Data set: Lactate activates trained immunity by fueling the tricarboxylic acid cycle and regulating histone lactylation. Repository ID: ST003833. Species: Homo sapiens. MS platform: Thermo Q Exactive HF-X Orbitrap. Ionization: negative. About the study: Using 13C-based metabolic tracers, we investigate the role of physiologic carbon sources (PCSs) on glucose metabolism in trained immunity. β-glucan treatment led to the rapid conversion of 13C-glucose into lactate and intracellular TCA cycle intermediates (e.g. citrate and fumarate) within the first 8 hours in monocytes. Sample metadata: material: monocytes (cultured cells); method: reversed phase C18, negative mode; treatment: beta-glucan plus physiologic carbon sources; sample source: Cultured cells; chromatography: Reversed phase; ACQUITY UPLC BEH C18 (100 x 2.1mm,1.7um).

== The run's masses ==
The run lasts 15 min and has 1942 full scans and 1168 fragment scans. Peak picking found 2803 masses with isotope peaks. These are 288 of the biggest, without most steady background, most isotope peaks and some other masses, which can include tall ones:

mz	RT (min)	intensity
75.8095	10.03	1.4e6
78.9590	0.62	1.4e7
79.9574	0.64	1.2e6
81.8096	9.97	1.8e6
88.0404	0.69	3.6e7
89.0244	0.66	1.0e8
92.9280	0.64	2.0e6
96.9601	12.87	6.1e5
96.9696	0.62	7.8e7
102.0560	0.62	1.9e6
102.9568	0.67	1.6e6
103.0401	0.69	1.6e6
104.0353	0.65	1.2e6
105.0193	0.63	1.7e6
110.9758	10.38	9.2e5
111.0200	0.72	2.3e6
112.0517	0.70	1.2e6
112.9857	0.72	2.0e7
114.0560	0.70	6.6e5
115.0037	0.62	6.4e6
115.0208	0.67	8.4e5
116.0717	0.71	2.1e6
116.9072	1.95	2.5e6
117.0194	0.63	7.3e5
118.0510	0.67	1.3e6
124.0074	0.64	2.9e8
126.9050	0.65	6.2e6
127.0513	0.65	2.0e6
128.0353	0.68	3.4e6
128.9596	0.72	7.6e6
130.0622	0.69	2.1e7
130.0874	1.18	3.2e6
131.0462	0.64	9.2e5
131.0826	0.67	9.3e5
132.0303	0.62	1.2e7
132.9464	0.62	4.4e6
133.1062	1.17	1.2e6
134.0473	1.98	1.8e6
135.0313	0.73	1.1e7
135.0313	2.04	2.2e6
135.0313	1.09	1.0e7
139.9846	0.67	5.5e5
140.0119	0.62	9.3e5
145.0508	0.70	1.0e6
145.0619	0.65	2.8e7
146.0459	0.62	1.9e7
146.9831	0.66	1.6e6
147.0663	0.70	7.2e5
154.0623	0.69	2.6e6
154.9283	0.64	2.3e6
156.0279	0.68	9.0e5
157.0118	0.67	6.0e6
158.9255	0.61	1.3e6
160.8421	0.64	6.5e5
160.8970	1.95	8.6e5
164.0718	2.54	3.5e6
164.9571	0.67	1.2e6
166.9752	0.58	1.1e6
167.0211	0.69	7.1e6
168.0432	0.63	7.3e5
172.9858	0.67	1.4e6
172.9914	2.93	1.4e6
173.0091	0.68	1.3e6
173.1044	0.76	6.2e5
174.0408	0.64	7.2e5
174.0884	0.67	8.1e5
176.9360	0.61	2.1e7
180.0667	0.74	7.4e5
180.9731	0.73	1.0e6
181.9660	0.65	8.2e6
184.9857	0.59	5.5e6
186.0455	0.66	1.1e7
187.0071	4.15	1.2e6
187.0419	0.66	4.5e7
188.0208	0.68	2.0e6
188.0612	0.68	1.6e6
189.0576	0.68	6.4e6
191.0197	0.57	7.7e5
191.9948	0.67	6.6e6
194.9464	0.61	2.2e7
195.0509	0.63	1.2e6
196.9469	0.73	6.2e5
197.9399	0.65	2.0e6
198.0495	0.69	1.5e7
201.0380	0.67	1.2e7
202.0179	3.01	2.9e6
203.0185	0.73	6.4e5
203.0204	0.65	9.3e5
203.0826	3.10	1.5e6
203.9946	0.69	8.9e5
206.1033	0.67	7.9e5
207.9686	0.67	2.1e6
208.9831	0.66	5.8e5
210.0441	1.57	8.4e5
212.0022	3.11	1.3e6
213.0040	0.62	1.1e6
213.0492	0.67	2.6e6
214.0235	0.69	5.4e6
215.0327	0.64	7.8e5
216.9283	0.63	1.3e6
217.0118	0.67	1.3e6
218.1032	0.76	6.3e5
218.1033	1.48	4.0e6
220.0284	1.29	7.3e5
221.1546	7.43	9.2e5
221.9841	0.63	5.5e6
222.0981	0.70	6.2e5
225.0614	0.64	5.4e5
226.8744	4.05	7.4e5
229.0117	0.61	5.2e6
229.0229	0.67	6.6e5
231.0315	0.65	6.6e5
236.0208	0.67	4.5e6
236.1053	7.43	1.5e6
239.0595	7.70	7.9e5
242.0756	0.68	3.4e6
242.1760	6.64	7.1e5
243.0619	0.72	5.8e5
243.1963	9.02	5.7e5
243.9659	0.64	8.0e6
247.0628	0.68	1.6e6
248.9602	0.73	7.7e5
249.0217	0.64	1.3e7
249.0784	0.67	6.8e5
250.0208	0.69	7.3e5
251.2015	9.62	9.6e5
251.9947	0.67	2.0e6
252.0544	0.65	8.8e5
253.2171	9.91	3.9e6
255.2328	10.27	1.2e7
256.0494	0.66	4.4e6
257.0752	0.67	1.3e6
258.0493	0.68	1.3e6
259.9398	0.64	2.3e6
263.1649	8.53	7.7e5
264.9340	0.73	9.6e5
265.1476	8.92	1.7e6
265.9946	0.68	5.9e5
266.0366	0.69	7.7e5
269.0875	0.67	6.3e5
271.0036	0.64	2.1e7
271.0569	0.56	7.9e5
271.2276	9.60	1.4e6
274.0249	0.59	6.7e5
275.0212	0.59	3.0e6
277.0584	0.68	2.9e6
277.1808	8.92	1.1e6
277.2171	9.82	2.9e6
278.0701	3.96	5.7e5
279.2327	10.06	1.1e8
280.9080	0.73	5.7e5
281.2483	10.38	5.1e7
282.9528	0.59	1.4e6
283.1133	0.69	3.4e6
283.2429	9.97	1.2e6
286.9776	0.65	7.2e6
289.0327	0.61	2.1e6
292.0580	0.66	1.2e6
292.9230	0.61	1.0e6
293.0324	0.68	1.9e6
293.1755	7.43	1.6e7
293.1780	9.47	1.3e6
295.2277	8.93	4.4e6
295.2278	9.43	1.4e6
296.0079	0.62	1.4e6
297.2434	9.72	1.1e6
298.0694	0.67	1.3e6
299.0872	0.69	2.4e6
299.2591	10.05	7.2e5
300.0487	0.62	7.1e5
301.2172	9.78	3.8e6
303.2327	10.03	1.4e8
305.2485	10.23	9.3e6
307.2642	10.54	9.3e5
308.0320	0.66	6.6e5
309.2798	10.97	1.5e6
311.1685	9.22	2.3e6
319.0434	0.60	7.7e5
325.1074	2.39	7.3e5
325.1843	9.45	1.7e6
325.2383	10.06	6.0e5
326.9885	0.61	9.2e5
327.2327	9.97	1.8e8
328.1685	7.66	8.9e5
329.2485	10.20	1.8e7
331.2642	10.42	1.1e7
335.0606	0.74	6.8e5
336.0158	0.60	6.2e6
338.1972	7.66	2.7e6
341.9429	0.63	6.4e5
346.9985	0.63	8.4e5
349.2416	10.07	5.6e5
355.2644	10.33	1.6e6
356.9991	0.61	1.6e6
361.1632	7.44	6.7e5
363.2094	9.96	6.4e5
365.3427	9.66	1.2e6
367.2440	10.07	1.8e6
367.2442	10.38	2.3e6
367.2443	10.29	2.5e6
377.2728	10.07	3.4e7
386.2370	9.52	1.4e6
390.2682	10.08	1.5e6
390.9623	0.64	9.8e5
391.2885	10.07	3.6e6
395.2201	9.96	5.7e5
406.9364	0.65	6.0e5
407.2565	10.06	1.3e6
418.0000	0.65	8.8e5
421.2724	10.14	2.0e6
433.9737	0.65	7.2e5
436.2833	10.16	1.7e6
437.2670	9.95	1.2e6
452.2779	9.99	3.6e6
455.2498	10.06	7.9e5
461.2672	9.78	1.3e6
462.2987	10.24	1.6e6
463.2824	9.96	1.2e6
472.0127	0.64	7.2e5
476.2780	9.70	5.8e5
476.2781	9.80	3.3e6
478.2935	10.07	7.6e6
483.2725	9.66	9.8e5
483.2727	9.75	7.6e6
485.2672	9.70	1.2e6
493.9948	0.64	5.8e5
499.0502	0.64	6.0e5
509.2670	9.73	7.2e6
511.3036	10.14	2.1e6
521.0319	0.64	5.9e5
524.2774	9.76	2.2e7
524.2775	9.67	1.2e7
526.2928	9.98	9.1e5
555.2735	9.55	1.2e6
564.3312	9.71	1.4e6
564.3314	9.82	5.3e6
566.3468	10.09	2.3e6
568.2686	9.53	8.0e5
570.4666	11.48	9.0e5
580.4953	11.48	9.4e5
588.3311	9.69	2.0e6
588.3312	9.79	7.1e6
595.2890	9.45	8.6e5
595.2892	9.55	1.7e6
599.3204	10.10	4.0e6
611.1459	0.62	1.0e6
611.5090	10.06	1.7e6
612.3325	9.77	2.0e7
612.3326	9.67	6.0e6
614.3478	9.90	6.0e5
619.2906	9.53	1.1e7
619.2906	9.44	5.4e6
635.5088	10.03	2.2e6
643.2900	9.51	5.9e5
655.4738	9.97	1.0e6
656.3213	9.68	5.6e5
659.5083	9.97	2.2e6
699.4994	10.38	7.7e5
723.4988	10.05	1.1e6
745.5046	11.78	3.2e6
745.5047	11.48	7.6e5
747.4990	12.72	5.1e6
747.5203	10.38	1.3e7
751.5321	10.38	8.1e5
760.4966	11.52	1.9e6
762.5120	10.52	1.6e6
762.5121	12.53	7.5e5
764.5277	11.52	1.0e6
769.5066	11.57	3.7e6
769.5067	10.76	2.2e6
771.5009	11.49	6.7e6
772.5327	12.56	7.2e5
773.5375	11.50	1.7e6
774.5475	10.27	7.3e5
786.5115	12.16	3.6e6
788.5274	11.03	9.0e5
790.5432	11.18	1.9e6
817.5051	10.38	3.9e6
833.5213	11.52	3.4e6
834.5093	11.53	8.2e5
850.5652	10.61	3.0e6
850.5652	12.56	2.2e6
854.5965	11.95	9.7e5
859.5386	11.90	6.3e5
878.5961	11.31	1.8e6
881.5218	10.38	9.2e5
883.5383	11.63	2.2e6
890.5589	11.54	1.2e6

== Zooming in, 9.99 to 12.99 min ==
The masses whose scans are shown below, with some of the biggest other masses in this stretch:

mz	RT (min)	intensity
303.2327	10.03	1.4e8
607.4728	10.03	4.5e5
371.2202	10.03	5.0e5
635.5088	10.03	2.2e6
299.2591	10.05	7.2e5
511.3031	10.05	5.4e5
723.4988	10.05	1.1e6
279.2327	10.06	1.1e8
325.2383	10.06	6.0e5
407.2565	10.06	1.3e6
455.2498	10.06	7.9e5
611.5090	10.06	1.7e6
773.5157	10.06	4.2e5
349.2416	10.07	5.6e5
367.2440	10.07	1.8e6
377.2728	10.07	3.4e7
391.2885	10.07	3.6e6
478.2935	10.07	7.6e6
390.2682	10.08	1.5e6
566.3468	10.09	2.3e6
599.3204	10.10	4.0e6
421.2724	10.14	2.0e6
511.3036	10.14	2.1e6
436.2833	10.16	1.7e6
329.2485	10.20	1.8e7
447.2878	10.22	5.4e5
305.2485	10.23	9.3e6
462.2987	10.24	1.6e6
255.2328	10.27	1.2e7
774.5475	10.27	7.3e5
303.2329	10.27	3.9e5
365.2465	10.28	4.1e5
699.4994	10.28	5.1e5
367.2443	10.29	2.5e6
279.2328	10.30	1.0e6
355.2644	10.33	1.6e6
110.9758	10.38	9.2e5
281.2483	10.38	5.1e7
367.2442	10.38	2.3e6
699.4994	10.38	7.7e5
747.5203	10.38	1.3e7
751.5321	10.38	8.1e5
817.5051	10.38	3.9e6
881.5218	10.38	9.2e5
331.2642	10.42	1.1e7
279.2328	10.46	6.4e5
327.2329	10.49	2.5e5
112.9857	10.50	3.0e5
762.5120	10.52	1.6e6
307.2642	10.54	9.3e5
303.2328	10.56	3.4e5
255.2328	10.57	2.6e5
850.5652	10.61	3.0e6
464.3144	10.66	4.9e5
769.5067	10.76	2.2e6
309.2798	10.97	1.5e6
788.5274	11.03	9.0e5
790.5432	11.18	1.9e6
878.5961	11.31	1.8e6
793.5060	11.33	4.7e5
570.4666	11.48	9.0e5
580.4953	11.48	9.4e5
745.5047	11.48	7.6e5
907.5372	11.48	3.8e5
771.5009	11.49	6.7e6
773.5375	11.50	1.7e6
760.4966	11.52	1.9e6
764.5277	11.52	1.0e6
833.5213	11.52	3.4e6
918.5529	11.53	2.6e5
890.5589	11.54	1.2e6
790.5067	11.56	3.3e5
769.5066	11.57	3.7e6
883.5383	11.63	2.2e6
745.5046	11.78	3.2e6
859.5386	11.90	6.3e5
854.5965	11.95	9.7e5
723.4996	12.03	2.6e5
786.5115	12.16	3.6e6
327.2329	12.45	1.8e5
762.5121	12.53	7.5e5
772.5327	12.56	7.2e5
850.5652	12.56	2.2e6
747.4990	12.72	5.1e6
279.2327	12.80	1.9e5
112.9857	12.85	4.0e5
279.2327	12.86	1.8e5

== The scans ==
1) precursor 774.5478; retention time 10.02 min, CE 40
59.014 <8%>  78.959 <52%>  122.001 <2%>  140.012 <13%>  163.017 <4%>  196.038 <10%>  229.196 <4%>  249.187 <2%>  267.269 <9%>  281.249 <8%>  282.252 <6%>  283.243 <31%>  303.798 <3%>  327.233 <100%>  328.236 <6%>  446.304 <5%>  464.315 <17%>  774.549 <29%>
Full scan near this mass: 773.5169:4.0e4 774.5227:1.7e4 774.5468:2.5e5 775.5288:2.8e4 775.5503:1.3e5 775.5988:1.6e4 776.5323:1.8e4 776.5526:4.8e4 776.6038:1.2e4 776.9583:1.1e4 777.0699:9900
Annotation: A weak lead: PE O-40:7, C45H78NO7P, [M-H]-. Estimated probability 0.58.
Peak assignments:
  774.549: C45H77NO7P- (precursor)
  446.304: C23H45NO5P-
  283.243: C21H31-
  281.249: C18H33O2-
  267.269: C18H35O-
  140.012: C2H7NO4P-
  78.959: O3P-
  59.014: C2H3O2-

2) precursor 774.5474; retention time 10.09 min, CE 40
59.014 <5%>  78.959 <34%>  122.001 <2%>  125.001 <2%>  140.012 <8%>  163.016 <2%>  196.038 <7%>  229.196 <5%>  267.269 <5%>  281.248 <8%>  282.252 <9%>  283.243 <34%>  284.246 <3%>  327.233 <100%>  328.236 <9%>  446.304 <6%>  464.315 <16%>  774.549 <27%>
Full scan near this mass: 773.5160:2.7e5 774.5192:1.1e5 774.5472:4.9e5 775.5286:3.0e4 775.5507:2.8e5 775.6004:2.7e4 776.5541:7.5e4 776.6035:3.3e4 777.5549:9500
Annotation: A weak lead: PE O-40:7, C45H78NO7P, [M-H]-. Estimated probability 0.58.
Peak assignments:
  774.549: C45H77NO7P- (precursor)
  446.304: C23H45NO5P-
  283.243: C21H31-
  281.248: C18H33O2-
  267.269: C18H35O-
  229.196: C17H25-
  140.012: C2H7NO4P-
  78.959: O3P-
  59.014: C2H3O2-

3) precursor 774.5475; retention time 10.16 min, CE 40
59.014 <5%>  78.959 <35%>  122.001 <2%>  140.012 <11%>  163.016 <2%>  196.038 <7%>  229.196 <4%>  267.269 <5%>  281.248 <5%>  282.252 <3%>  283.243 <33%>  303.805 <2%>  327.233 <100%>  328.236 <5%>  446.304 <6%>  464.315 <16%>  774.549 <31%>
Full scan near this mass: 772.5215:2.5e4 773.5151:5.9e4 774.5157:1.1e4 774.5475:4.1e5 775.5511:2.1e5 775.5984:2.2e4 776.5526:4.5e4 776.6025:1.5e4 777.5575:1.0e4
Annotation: A weak lead: PE O-40:7, C45H78NO7P, [M-H]-. Estimated probability 0.58.
Peak assignments:
  774.549: C45H77NO7P- (precursor)
  446.304: C23H45NO5P-
  283.243: C21H31-
  281.248: C18H33O2-
  267.269: C18H35O-
  229.196: C17H25-
  140.012: C2H7NO4P-
  78.959: O3P-
  59.014: C2H3O2-

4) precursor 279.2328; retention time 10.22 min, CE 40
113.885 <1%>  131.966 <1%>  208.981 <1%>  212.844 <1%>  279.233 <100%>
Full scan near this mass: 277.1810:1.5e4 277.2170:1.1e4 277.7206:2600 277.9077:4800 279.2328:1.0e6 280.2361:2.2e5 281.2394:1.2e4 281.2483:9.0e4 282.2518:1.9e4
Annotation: Ion formula C18H31O2-; adduct and structure open. A better scan would help confirm this.

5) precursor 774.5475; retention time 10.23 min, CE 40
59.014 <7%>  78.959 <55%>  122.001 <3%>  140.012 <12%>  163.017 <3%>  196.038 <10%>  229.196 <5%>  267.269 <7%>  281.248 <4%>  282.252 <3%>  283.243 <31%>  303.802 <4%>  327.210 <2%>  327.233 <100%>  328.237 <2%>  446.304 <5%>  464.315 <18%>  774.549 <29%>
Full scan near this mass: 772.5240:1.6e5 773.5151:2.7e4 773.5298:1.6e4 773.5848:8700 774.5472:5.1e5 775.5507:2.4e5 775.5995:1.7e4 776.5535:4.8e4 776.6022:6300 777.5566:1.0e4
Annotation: A weak lead: PE O-40:7, C45H78NO7P, [M-H]-. Estimated probability 0.58.
Peak assignments:
  774.549: C45H77NO7P- (precursor)
  446.304: C23H45NO5P-
  283.243: C21H31-
  267.269: C18H35O-
  229.196: C17H25-
  140.012: C2H7NO4P-
  78.959: O3P-
  59.014: C2H3O2-

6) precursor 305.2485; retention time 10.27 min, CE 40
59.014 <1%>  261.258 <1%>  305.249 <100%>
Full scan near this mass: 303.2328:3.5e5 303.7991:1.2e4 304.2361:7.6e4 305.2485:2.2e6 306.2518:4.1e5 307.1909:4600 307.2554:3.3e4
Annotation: A weak lead: FA 20:3, C20H34O2, [M-H]-. Estimated probability 0.55.
Peak assignments:
  305.249: C20H33O2- (precursor)
  261.258: C19H33- loss of CO2
  59.014: C2H3O2-

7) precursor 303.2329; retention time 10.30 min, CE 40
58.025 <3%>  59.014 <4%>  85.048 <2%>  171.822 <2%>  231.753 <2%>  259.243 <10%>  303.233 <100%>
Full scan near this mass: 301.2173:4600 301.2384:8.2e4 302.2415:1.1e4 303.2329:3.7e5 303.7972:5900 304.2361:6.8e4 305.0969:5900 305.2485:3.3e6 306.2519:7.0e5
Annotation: C20H31O2-; most likely C20H32O2 as [M-H]-. No structure assigned. Estimated probability 0.75. Likely class: Fatty Acyls.
Peak assignments:
  303.233: C20H31O2- (precursor)
  259.243: C19H31- loss of CO2
  59.014: C2H3O2-

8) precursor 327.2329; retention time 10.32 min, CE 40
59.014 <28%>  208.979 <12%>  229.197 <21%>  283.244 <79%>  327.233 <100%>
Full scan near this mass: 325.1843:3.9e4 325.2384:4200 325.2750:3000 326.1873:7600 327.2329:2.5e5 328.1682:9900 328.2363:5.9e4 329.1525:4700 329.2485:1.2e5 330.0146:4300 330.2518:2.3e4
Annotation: Likely the lipid FA 20:3 (C20H34O2, [M+Na-2H]-). Another ion of the same compound would help confirm this. Estimated probability 0.87.
Peak assignments:
  327.233: C20H32NaO2- (precursor)
  229.197: C17H25- loss of C3H7NaO2
  59.014: C2H3O2-

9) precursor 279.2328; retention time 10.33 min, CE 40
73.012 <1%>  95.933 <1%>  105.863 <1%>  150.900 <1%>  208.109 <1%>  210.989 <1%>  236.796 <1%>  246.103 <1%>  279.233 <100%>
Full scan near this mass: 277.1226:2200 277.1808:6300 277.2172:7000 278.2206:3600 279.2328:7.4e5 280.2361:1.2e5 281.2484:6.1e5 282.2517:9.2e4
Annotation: Ion formula probably C18H31O2-. May be an in-source fragment.

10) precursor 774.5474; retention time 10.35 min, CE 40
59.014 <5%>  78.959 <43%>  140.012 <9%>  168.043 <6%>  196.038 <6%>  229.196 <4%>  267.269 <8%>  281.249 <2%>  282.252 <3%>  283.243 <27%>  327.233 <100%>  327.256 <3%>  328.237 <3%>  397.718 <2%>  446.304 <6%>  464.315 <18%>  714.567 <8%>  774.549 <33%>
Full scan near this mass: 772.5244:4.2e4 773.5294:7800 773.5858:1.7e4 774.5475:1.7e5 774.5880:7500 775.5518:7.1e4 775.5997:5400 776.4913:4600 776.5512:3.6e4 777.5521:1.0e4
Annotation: A weak lead: PE O-40:7, C45H78NO7P, [M-H]-. Estimated probability 0.57.
Peak assignments:
  774.549: C45H77NO7P- (precursor)
  446.304: C23H45NO5P-
  283.243: C21H31-
  267.269: C18H35O-
  229.196: C17H25-
  196.038: C5H11NO5P-
  168.043: C4H11NO4P-
  140.012: C2H7NO4P-
  78.959: O3P-
  59.014: C2H3O2-

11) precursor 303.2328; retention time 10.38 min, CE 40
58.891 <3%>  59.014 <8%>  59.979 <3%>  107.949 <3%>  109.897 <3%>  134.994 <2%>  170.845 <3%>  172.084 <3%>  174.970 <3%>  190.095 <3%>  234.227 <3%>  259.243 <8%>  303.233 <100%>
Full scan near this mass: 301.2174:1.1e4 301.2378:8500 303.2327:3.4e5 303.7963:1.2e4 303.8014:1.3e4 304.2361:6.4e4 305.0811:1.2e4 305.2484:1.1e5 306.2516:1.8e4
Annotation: Ion formula C20H31O2-; adduct and structure open. A better scan would help confirm this.

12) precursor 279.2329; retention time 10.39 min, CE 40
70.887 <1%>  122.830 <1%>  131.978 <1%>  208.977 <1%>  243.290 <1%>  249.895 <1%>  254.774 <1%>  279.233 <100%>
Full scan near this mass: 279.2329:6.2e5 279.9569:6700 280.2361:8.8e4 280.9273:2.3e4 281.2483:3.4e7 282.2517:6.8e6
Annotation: Ion formula C18H31O2-; adduct and structure open. May be an in-source fragment.

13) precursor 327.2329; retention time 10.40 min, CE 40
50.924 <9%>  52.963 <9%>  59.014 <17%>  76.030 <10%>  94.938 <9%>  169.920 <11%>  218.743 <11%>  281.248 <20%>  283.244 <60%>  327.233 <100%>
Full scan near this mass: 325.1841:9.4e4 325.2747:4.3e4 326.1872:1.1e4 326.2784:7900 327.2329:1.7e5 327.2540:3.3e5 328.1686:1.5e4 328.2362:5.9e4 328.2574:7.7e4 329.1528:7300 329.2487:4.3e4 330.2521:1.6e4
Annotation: Likely the lipid FA 20:3 (C20H34O2, [M+Na-2H]-). Another ion of the same compound would help confirm this. Estimated probability 0.88. The spectrum may be mixed.
Peak assignments:
  327.233: C20H32NaO2- (precursor)
  59.014: C2H3O2-

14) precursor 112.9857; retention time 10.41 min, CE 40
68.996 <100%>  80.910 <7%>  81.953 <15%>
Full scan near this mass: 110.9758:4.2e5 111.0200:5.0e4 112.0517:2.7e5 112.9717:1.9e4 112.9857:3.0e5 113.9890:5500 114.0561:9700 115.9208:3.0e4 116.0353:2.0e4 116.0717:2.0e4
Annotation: Tentatively Trifluoroacetic acid, O=C(O)C(F)(F)F (C2HF3O2, [M-H]-). Estimated probability 0.56. Likely class: Carboxylic acids and derivatives.
Possible structures for C2HF3O2 [M-H]- (probability):
  Trifluoroacetic acid, O=C(O)C(F)(F)F, p=56%
  2,2-difluoro-2-hydroxyacetyl fluoride, O=C(F)C(O)(F)F, p=9%
  difluoromethyl carbonofluoridate, O=C(F)OC(F)F, p=4%
  other, p=31%
Peak assignments:
  68.996: CF3- loss of CO2

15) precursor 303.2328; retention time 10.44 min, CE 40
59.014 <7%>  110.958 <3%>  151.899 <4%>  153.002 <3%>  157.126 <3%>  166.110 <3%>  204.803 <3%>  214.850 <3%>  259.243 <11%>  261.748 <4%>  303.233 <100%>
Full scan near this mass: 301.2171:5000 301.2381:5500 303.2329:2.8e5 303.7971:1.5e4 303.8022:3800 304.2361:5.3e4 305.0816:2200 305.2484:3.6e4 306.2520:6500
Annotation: Ion formula probably C20H31O2-. May be an in-source fragment.

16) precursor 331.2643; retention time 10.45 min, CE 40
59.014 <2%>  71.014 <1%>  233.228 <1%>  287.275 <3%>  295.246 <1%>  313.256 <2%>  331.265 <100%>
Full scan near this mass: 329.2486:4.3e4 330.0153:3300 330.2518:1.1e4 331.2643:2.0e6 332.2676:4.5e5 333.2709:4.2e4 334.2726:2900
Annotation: C22H35O2-; most likely C22H36O2 as [M-H]-. No structure assigned. Estimated probability 0.98. Likely class: Fatty Acyls.
Peak assignments:
  331.265: C22H35O2- (precursor)
  313.256: C22H33O- loss of H2O
  295.246: C22H31- loss of 2 H2O
  287.275: C21H35- loss of CO2
  233.228: C17H29- loss of C5H6O2
  71.014: C3H3O2-
  59.014: C2H3O2-

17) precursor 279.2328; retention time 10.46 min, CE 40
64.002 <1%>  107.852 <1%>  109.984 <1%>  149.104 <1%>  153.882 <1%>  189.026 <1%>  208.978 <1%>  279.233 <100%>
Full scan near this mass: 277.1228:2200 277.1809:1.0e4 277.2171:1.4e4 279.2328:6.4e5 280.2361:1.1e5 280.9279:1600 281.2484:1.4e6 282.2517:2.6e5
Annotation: Ion formula C18H31O2-; adduct and structure open. May be an in-source fragment.

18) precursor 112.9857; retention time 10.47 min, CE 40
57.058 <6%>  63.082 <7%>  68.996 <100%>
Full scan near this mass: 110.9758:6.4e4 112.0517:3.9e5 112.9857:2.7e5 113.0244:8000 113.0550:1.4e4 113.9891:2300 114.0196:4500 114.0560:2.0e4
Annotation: Tentatively Trifluoroacetic acid, O=C(O)C(F)(F)F (C2HF3O2, [M-H]-). Estimated probability 0.56.
Possible structures for C2HF3O2 [M-H]- (probability):
  Trifluoroacetic acid, O=C(O)C(F)(F)F, p=56%
  2,2-difluoro-2-hydroxyacetyl fluoride, O=C(F)C(O)(F)F, p=9%
  3,3,4-trifluorodioxetane, FC1OOC1(F)F, p=4%
  other, p=31%
Peak assignments:
  68.996: CF3- loss of CO2

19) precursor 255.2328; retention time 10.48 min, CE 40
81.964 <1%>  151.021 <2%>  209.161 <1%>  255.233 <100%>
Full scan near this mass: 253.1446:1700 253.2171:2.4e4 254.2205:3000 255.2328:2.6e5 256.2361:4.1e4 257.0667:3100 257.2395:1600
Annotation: Ion formula C16H31O2-; adduct and structure open. May be an in-source fragment.

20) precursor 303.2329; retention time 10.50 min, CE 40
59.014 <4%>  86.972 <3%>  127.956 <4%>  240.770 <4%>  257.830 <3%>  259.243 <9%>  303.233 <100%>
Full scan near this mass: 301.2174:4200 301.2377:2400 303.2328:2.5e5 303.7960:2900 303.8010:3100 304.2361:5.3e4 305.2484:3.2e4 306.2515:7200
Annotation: Ion formula probably C20H31O2-. May be an in-source fragment.

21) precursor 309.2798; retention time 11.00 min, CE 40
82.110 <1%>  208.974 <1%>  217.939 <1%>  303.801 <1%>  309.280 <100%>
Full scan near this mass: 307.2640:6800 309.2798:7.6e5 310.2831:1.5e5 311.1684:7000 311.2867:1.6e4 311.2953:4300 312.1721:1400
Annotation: Ion formula probably C20H37O2-.

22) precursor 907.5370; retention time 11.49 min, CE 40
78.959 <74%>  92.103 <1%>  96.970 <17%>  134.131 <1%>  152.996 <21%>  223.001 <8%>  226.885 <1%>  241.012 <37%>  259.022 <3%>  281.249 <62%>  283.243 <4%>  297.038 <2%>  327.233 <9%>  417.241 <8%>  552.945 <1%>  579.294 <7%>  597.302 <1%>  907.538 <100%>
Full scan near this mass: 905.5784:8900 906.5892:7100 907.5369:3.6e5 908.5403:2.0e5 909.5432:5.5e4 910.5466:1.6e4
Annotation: PI 18:1_22:6, C49H81O13P, [M-H]-; phosphatidylinositol by its class-specific fragments.
Peak assignments:
  907.538: C49H80O13P- (precursor)
  579.294: C27H48O11P-
  283.243: C21H31-
  281.249: C18H33O2-
  152.996: C3H6O5P-
  96.970: H2O4P-
  78.959: O3P-

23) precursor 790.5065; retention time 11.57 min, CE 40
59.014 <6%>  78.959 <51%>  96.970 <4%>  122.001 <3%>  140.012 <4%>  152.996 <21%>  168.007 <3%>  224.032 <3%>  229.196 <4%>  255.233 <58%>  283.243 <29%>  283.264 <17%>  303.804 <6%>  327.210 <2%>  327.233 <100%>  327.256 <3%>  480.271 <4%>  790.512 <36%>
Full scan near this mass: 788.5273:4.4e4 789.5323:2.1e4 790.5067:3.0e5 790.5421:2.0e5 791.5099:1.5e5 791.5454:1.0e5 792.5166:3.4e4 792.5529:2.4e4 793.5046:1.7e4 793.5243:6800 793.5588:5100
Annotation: C44H73NO9P-; most likely C44H74NO9P as [M-H]-. No structure assigned. Estimated probability 0.83. Likely class: Glycerophospholipids.
Possible structures for C44H74NO9P [M-H]- (probability):
  CCC=CCC=CCC=CCC=CCC=CCC=CCCC(=O)OC(COC(=O)CCCCCCCCCCCCCCC)COP(=O)(O)OCCNC=O (in silico), p=9%
  CCC=CCC=CCC=CCC=CCC=CCC=CCCC(=O)OCC(COP(=O)(O)OCCNC(=O)CCCCCCCCCCCCC)OC(=O)CC, p=3%
  other, p=88%
Peak assignments:
  790.512: C44H73NO9P- (precursor)
  283.264: C18H35O2-
  283.243: C21H31-
  255.233: C16H31O2-
  152.996: C3H6O5P-
  140.012: C2H7NO4P-
  78.959: O3P-
  59.014: C2H3O2-

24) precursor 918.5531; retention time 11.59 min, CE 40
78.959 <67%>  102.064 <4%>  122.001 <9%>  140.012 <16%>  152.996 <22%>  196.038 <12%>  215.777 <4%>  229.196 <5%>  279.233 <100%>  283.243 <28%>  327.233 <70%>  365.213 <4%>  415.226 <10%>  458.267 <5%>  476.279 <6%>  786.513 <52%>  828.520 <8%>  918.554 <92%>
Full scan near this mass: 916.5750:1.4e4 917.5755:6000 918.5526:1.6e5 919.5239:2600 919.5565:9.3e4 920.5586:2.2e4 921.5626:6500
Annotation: Ion formula probably C50H81NO12P-. Estimated probability 0.66.
Peak assignments:
  918.554: C50H81NO12P- (precursor)
  283.243: C21H31-
  279.233: C18H31O2-
  229.196: C17H25-
  196.038: C5H11NO5P-
  152.996: C3H6O5P-
  140.012: C2H7NO4P-
  122.001: C2H5NO3P-
  78.959: O3P-

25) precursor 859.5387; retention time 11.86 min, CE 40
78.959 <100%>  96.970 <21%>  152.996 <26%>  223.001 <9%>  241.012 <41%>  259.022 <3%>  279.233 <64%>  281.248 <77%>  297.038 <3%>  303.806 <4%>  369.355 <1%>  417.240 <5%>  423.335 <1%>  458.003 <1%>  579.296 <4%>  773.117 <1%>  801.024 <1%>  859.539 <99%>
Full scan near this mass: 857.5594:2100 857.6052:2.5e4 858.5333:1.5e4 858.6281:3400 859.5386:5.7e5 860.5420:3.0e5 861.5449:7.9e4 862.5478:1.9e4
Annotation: phosphatidylinositol; PI 18:1_18:2; C45H81O13P; [M-H]-. Chain lengths come from the fragments; sn-positions and double-bond positions are open.
Peak assignments:
  859.539: C45H80O13P- (precursor)
  281.248: C18H33O2-
  279.233: C18H31O2-
  152.996: C3H6O5P-
  96.970: H2O4P-
  78.959: O3P-

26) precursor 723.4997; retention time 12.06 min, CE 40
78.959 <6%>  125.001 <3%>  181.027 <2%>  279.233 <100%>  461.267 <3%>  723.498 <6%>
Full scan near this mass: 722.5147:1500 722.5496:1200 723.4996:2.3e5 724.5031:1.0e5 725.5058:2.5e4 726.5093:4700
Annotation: C41H72O8P-; most likely C41H73O8P as [M-H]-. No structure assigned. Estimated probability 0.72. Likely class: Glycerophospholipids.
Peak assignments:
  723.498: C41H72O8P- (precursor)
  279.233: C18H31O2-
  78.959: O3P-

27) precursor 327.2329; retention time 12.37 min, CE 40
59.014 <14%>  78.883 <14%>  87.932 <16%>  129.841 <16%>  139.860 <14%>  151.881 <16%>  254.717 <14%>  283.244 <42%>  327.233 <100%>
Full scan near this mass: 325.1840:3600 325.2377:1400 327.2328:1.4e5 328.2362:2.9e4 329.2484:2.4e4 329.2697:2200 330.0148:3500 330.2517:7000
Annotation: Ion formula probably C22H31O2-. A better scan would help confirm this.

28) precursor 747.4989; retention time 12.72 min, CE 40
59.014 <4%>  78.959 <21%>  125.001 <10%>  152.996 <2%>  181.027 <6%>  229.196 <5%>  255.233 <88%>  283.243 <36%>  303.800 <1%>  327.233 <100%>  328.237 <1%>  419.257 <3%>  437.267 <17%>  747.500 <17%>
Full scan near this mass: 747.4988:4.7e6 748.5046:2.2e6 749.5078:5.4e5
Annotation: C43H72O8P-; most likely C43H73O8P as [M-H]-. No structure assigned. Estimated probability 0.97. Likely class: Glycerophospholipids.
Peak assignments:
  747.500: C43H72O8P- (precursor)
  283.243: C21H31-
  255.233: C16H31O2-
  229.196: C17H25-
  181.027: C5H10O5P-
  125.001: C2H6O4P-
  78.959: O3P-
  59.014: C2H3O2-

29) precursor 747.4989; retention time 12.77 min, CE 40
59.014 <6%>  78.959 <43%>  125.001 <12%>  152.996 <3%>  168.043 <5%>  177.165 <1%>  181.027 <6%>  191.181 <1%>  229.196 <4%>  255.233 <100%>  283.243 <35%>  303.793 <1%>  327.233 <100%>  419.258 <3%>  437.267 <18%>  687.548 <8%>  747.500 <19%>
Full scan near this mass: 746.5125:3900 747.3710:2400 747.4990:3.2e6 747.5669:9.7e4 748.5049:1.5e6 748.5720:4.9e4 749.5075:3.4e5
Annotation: C43H72O8P-; most likely C43H73O8P as [M-H]-. No structure assigned. Estimated probability 0.97. Likely class: Glycerophospholipids.
Peak assignments:
  747.500: C43H72O8P- (precursor)
  283.243: C21H31-
  255.233: C16H31O2-
  229.196: C17H25-
  181.027: C5H10O5P-
  125.001: C2H6O4P-
  78.959: O3P-
  59.014: C2H3O2-

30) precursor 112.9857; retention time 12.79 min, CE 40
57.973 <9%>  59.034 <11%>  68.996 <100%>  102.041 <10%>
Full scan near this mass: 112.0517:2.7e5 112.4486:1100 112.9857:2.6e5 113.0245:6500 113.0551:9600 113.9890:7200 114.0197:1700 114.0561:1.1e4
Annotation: Tentatively Trifluoroacetic acid, O=C(O)C(F)(F)F (C2HF3O2, [M-H]-). Estimated probability 0.54.
Possible structures for C2HF3O2 [M-H]- (probability):
  Trifluoroacetic acid, O=C(O)C(F)(F)F, p=54%
  2,2-difluoro-2-hydroxyacetyl fluoride, O=C(F)C(O)(F)F, p=10%
  3,3,4-trifluorodioxetane, FC1OOC1(F)F, p=5%
  other, p=31%
Peak assignments:
  68.996: CF3- loss of CO2

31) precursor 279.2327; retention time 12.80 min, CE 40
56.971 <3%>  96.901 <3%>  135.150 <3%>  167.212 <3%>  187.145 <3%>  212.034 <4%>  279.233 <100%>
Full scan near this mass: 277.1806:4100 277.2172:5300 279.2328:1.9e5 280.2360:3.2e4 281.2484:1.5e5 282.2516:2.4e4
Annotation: Ion formula C18H31O2-; adduct and structure open. May be an in-source fragment.

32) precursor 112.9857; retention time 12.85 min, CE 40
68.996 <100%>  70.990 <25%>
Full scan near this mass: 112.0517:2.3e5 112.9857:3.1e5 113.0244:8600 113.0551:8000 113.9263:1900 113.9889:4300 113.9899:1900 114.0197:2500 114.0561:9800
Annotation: C2F3O2-; most likely C2HF3O2 as [M-H]-. No structure assigned. A better scan would help confirm this. Estimated probability 0.86.
Possible structures for C2HF3O2 [M-H]- (probability):
  Trifluoroacetic acid, O=C(O)C(F)(F)F, p=43%
  2,2-difluoro-2-hydroxyacetyl fluoride, O=C(F)C(O)(F)F, p=8%
  3,3,4-trifluorodioxetane, FC1OOC1(F)F, p=4%
  other, p=45%
Peak assignments:
  68.996: CF3- loss of CO2

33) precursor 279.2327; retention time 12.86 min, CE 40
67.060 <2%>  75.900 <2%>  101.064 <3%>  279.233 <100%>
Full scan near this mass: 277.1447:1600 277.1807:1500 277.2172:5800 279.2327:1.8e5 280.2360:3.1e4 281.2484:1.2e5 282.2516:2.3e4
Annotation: Ion formula probably C18H31O2-. May be an in-source fragment.

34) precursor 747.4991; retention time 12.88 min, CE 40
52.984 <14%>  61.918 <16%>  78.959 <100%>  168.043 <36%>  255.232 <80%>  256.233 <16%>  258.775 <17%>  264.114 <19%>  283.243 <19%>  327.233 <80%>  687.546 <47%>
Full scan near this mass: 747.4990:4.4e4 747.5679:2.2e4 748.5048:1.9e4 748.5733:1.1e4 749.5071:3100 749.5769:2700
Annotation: C43H72O8P-; most likely C43H73O8P as [M-H]-. No structure assigned. Estimated probability 0.88. Likely class: Glycerophospholipids.
Possible structures for C43H73O8P [M-H]- (probability):
  CCC=CCC=CCC=CCC=CCC=CCC=CCCC(=O)OC(COC(=O)CCCCCCCCCCCCCCC)COP(=O)(O)OCC, p=22%
  CCC=CCC=CCC=CCC=CCC=CCCCC(=O)OC(COC(=O)CCCCCCCC=CCCCCCCCC)COP(=O)(O)OCC, p=7%
  CCC=CCC=CCC=CCC=CCC=CCC=CCCC(=O)OC(COC(=O)CCCCCCCCCCCCCCCC)COP(=O)(O)OC, p=6%
  CCC=CCC=CCC=CCC=CCC=CCC=CCCC(=O)OCC(COP(=O)(O)OCC)OC(=O)CCCCCCCCCCCCCCC (in silico), p=3%
  other, p=62%
Peak assignments:
  283.243: C21H31-
  255.232: C16H31O2-
  78.959: O3P-

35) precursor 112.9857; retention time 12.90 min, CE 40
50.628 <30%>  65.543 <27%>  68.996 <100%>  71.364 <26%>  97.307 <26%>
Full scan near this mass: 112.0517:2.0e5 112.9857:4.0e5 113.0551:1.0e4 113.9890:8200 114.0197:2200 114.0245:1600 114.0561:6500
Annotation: Ion formula C2F3O2-; adduct and structure open. A better scan would help confirm this.

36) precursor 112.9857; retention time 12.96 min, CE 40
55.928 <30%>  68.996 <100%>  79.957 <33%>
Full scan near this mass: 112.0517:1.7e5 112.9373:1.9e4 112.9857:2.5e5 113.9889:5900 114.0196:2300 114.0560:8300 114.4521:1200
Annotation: Tentatively Trifluoroacetic acid, O=C(O)C(F)(F)F (C2HF3O2, [M-H]-). Estimated probability 0.53. Likely class: Carboxylic acids and derivatives.
Possible structures for C2HF3O2 [M-H]- (probability):
  Trifluoroacetic acid, O=C(O)C(F)(F)F, p=53%
  2,2-difluoro-2-hydroxyacetyl fluoride, O=C(F)C(O)(F)F, p=10%
  3,3,4-trifluorodioxetane, FC1OOC1(F)F, p=5%
  other, p=32%
Peak assignments:
  68.996: CF3- loss of CO2

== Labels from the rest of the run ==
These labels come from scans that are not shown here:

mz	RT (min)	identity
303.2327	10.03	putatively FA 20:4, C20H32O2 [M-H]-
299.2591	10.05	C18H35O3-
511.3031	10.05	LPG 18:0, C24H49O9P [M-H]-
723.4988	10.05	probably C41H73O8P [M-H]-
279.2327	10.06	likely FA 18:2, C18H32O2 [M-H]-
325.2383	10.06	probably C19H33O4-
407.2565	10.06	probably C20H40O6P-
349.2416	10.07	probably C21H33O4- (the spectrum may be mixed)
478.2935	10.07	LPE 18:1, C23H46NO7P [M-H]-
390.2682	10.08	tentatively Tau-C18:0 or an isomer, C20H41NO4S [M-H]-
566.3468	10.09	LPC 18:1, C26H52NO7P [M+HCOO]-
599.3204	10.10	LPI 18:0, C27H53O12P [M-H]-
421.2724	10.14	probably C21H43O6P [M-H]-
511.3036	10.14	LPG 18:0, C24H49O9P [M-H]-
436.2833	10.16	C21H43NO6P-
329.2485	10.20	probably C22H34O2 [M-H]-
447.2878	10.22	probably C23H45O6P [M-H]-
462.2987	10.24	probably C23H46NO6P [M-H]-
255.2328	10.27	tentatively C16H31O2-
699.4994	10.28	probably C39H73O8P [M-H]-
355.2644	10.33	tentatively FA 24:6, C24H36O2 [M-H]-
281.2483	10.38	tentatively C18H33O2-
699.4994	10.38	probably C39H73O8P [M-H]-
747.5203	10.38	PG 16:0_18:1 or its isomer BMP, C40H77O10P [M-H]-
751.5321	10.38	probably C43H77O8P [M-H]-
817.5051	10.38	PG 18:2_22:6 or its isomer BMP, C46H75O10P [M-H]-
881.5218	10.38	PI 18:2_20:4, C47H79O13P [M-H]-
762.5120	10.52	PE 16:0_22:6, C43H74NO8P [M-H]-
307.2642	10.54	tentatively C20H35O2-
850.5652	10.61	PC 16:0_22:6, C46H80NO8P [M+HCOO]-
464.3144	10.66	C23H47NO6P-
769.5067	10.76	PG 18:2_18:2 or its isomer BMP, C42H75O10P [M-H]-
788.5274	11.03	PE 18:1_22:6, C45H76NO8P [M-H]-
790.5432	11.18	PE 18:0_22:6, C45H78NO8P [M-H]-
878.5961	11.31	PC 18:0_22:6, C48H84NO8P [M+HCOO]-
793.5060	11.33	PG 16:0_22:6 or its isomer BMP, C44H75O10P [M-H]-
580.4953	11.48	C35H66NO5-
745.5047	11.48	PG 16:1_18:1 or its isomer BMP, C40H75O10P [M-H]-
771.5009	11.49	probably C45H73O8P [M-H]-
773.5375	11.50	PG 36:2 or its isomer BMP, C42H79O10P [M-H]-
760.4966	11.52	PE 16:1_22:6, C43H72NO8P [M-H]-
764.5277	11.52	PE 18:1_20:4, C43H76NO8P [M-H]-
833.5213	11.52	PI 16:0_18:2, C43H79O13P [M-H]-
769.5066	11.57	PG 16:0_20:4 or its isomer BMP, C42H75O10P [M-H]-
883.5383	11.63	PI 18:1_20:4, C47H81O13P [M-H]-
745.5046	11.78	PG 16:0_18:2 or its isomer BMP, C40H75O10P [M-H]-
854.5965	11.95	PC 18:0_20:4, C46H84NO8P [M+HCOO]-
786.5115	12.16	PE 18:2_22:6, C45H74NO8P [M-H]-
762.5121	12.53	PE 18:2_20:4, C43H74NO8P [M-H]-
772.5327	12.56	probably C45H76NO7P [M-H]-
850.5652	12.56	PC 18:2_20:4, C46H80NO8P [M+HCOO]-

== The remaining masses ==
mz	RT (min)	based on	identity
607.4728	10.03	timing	probably [2M-H]- of the molecule that gives 303.2327 (putatively FA 20:4)
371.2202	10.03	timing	probably [M-H+HCOONa]- of the molecule that gives 303.2327 (putatively FA 20:4)
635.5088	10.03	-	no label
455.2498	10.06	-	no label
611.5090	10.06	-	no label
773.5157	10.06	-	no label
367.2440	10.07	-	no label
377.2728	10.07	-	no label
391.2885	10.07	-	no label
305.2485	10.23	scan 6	tentatively FA 20:3, C20H34O2 [M-H]-
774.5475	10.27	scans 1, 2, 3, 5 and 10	tentatively PE O-40:7, C45H78NO7P [M-H]-
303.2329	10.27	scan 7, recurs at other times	probably C20H32O2 [M-H]- (perhaps background, or a peak's tail)
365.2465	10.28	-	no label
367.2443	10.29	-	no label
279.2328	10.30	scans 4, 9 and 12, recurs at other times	probably C18H31O2- (perhaps background, or a peak's tail)
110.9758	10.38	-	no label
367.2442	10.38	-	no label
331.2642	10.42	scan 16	probably C22H36O2 [M-H]-
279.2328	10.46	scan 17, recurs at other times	probably C18H31O2- (perhaps background, or a peak's tail)
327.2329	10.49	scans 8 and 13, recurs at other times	likely FA 20:3, C20H34O2 [M+Na-2H]- (perhaps background, or a peak's tail)
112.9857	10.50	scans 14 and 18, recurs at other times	tentatively Trifluoroacetic acid, C2HF3O2 [M-H]-, usually a lab contaminant (perhaps background, or a peak's tail)
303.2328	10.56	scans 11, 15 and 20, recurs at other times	probably C20H31O2- (perhaps background, or a peak's tail)
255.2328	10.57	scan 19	probably C16H31O2-
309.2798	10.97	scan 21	tentatively C20H37O2-
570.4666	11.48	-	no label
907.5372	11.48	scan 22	PI 18:1_22:6, C49H81O13P [M-H]-
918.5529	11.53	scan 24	tentatively C50H81NO12P-
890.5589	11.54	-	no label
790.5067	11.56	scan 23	probably C44H74NO9P [M-H]-
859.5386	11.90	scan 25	PI 18:1_18:2, C45H81O13P [M-H]-
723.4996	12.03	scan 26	probably C41H73O8P [M-H]-
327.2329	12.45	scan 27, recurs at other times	tentatively C22H31O2- (perhaps background, or a peak's tail)
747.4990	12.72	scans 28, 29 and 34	probably C43H73O8P [M-H]-
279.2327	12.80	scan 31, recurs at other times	probably C18H31O2- (perhaps background, or a peak's tail)
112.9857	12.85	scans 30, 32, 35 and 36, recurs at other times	tentatively Trifluoroacetic acid, C2HF3O2 [M-H]-, usually a lab contaminant (perhaps background, or a peak's tail)
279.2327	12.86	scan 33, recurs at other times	tentatively C18H31O2- (perhaps background, or a peak's tail)

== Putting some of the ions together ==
- At 10.03 min, 3 masses probably come from one molecule, putatively FA 20:4 (C20H32O2): 303.2327 [M-H]-, 371.2202 [M-H+HCOONa]- and 607.4728 [2M-H]-.